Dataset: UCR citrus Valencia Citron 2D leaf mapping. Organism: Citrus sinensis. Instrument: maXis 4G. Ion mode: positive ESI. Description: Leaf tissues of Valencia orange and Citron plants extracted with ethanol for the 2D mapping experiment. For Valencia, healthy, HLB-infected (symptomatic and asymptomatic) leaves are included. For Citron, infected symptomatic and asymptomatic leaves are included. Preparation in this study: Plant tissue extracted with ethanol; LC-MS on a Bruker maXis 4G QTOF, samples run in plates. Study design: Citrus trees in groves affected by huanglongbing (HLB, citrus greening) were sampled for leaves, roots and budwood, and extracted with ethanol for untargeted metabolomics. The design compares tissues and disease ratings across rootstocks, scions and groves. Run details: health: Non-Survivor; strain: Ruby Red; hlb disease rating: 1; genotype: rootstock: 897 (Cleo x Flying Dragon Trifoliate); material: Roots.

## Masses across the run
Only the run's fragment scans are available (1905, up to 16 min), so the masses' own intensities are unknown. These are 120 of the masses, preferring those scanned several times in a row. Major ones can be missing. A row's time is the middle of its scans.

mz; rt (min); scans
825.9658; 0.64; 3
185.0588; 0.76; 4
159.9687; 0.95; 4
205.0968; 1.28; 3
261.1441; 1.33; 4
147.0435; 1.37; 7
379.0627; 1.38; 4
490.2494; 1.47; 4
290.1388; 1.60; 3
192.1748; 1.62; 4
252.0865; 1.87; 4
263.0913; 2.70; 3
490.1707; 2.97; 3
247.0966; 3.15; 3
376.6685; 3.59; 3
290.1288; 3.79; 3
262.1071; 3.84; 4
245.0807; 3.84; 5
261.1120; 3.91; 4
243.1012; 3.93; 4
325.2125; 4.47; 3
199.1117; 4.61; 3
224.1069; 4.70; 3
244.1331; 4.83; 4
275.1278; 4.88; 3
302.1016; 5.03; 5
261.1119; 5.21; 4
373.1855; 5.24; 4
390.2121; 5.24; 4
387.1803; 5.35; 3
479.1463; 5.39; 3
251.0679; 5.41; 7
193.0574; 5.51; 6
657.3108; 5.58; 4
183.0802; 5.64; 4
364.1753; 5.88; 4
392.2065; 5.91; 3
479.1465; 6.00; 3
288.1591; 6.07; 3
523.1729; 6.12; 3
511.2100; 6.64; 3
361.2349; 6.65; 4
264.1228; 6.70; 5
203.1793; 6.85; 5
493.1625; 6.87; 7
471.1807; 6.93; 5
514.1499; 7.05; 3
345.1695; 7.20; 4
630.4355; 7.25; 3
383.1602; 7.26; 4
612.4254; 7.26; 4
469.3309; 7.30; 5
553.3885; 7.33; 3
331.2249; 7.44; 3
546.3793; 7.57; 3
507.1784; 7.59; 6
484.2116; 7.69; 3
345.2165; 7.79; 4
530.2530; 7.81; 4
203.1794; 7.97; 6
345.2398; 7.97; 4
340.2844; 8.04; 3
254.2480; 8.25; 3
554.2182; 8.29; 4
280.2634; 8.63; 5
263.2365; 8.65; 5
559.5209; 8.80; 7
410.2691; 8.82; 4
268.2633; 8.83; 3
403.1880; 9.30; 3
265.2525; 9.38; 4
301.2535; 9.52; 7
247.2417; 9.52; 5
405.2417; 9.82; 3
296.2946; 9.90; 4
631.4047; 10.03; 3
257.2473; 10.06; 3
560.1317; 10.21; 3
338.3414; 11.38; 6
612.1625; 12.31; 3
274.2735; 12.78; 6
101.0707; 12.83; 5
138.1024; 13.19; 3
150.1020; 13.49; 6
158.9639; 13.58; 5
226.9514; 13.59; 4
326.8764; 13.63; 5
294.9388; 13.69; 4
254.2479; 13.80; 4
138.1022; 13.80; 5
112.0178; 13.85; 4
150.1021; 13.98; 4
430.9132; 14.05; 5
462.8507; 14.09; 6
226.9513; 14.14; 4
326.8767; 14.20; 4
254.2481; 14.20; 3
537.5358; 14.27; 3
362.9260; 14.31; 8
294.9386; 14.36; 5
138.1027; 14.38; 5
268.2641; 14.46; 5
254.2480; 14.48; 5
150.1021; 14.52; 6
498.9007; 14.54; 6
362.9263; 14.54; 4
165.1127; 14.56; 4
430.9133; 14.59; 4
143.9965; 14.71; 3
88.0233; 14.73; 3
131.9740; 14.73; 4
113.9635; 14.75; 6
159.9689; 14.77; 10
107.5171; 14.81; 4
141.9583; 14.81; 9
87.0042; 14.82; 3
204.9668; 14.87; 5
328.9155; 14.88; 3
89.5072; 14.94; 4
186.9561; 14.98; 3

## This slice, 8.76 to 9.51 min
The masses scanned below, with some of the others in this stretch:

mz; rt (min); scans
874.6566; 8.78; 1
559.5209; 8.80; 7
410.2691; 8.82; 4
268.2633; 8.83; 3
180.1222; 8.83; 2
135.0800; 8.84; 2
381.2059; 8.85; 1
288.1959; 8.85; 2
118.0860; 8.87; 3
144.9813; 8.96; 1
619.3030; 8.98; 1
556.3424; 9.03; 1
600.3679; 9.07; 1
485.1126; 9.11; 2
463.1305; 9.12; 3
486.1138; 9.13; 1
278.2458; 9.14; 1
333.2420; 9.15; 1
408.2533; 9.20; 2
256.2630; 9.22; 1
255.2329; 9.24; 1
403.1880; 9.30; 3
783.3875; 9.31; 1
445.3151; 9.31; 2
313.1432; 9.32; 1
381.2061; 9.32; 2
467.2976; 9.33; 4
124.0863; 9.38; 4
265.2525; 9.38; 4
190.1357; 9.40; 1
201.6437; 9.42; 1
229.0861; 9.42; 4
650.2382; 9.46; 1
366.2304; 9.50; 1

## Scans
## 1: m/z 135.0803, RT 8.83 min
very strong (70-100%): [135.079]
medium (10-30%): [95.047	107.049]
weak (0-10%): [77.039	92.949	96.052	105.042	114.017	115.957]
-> Neutral losses: C2H4 to 107.049. Ion formula probably C9H11O+.

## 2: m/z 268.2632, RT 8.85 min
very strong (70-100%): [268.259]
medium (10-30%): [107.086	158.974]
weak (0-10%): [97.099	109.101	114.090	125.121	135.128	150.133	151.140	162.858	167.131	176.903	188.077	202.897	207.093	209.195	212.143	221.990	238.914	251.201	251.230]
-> Small ions: 109.101 C8H13+. No formula scored well. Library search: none.

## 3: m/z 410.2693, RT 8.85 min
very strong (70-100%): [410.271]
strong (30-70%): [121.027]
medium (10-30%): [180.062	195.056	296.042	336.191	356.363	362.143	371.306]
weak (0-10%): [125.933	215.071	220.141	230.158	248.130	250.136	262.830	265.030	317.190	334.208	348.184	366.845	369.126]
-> Ion formula probably C26H36NO3+. A better scan would help confirm this.

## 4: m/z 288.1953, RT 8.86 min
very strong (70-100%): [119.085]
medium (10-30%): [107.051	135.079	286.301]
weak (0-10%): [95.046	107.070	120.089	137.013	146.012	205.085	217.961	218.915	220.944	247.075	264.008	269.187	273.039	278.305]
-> Ion formula probably C18H26NO2+. A better scan would help confirm this.

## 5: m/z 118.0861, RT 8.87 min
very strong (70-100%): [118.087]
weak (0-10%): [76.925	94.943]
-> Composition C5H12NO2+; not identified further. A better scan would help confirm this.

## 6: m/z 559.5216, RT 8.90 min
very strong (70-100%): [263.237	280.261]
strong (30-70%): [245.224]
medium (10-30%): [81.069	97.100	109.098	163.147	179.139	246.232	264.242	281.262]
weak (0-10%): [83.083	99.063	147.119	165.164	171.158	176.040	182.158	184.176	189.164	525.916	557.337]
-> Tentatively the lipid FA 18:2 amide (C18H33NO, [2M+H]+). This ion alone may not settle the call.

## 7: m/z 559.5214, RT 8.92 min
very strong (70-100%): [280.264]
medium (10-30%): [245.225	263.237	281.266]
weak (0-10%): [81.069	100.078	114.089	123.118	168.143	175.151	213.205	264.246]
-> Tentatively the lipid FA 18:2 amide (C18H33NO, [2M+H]+). This ion alone may not settle the call.

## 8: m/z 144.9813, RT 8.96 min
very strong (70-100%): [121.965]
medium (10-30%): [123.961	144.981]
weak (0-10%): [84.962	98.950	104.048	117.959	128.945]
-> Likely inorganic or metal-containing ion.

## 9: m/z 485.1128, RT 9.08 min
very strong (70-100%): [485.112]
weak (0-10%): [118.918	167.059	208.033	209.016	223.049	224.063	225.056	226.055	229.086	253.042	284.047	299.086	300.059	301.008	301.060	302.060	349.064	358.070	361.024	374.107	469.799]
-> Ion formula probably C23H21F3N2NaO3S+. This ion alone may not settle the call.

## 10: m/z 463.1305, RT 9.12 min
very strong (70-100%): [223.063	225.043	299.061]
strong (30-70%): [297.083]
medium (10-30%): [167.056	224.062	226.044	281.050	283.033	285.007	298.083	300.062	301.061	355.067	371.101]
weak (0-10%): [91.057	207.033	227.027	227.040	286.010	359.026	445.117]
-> No formula scored well. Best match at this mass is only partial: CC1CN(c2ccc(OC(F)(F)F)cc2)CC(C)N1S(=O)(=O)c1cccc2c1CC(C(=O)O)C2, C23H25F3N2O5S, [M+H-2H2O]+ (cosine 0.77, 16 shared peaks).

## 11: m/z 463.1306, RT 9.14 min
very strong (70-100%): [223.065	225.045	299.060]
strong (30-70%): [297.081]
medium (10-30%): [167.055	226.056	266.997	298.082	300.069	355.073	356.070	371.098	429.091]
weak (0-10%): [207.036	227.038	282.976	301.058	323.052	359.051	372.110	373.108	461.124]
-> Likely siloxane background ion.

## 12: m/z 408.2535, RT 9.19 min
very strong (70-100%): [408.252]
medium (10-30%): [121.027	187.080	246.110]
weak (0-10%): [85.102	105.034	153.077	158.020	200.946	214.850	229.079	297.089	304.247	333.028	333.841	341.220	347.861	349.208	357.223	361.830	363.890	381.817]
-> Ion formula probably C26H34NO3+. A better scan would help confirm this.

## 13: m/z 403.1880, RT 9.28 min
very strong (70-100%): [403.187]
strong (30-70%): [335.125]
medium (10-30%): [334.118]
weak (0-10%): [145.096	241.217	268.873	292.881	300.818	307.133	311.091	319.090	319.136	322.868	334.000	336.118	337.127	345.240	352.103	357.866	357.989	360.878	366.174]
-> Neutral losses: C5H8 to 335.125. Ion formula probably C24H28NaO4+. A better scan would help confirm this.

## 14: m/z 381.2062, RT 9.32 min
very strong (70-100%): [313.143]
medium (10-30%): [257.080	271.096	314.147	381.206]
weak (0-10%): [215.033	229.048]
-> Neutral losses: C5H8 to 313.143. Ion C24H29O4+, likely [M+H]+ of C24H28O4; structure open. Class: Coumarins and derivatives.
Candidates for C24H28O4 [M+H]+, with the chance of each:
- Ponfolin, C=CC(C)(C)Oc1c2c(c(C(C)(C)C=C)c3oc(=O)ccc13)OC(C)(C)C=C2, p=48%
- Clausarin, C=CC(C)(C)c1cc2c(O)c3c(c(C(C)(C)C=C)c2oc1=O)OC(C)(C)C=C3, p=6%
- not listed, p=46%

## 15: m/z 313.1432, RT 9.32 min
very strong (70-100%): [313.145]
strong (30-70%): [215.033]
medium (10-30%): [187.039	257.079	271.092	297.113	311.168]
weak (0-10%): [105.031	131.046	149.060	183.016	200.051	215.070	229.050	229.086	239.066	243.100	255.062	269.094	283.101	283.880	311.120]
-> Composition C19H21O4+; not identified further. May be an in-source fragment.

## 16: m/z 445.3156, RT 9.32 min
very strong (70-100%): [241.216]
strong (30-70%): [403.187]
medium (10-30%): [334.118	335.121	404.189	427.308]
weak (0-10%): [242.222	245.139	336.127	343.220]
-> Ion formula probably C24H45O7+. This ion alone may not settle the call.

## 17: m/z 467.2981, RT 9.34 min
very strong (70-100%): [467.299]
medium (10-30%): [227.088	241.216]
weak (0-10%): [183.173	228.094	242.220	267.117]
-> Ion formula probably C24H44NaO7+. This ion alone may not settle the call.

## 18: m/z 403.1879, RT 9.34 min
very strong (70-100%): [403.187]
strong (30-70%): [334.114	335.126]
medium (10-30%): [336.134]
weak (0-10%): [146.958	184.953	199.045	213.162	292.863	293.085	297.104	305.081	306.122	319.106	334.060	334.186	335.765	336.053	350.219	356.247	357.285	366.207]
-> Elutes with scan 14, and the two masses fit one molecule, C24H28O4, as [M+H]+ there and [M+Na]+ here. So this ion is probably C24H28NaO4+.

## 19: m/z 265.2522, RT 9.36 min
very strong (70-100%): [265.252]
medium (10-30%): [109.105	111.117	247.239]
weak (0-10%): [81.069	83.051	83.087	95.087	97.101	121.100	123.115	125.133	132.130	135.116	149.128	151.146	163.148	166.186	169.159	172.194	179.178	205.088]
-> Composition C18H33O+; not identified further.

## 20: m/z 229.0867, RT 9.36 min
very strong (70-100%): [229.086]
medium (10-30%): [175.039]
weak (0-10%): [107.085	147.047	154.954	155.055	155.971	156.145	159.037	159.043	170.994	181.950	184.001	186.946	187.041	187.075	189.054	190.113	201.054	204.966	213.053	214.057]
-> Neutral losses: C2H4 to 201.054, C2H2O to 187.075. Ion formula probably C14H13O3+.

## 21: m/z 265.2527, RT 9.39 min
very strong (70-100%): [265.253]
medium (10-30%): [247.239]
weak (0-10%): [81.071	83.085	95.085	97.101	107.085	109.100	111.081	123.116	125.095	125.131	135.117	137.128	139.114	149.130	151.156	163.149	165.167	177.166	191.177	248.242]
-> Composition C18H33O+; not identified further.

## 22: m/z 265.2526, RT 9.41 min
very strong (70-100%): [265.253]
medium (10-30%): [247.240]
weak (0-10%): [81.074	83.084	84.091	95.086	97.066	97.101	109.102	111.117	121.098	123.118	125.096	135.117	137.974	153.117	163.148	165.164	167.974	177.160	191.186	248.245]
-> Composition C18H33O+; not identified further.

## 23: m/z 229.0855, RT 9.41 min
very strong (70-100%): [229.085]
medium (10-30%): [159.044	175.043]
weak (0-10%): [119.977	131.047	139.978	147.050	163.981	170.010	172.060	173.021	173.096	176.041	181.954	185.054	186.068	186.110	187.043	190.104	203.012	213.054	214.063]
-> Composition C14H13O3+; not identified further.

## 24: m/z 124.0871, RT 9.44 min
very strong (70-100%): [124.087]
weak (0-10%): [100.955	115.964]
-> Ion formula probably C6H10N3+. A better scan would help confirm this.

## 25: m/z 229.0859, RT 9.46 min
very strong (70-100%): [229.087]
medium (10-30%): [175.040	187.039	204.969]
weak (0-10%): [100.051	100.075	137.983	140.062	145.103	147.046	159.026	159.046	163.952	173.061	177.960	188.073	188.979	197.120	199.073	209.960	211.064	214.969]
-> Neutral losses: C3H6 to 187.039. Composition C14H13O3+; not identified further.

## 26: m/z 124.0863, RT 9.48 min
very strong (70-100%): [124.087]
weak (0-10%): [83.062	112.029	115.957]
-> Composition C6H10N3+; not identified further. A better scan would help confirm this.

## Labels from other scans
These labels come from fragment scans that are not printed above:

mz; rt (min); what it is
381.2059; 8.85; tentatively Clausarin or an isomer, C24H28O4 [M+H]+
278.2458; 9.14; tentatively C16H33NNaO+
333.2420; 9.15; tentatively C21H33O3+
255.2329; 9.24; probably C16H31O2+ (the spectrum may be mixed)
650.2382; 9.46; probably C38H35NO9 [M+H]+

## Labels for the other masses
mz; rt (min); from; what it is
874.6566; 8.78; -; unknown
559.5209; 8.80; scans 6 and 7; tentatively FA 18:2 amide, C18H33NO [2M+H]+
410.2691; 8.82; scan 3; tentatively C26H36NO3+
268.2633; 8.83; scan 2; unknown
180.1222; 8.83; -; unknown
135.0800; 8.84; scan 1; tentatively C9H11O+
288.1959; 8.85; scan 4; tentatively C18H26NO2+
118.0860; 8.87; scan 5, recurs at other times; probably C5H12NO2+ (perhaps background, or a peak's tail)
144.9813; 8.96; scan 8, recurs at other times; probably an inorganic or metal-containing ion (perhaps background, or a peak's tail)
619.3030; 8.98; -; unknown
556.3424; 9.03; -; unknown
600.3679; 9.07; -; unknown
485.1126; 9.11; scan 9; tentatively C23H21F3N2NaO3S+
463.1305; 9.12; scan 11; probably a siloxane background ion
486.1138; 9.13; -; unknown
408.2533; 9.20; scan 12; tentatively C26H34NO3+
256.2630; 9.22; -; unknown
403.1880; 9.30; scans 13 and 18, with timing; probably [M+Na]+ of the molecule that gives 381.2061 (C24H28O4)
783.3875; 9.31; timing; probably [2M+Na]+ of the molecule that gives 381.2061 (C24H28O4)
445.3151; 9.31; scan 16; tentatively C24H45O7+
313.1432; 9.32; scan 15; C19H21O4+
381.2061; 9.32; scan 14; probably C24H28O4 [M+H]+
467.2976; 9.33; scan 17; tentatively C24H44NaO7+
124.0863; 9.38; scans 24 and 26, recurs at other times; tentatively C6H10N3+ (perhaps background, or a peak's tail)
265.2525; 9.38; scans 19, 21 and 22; probably C18H33O+
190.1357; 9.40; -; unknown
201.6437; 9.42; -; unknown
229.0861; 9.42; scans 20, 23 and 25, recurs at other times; tentatively C14H13O3+ (perhaps background, or a peak's tail)
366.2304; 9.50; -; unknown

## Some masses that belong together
- At 9.32 min, 3 masses probably come from one molecule, C24H28O4: 381.2061 [M+H]+, 403.1880 [M+Na]+ and 783.3875 [2M+Na]+.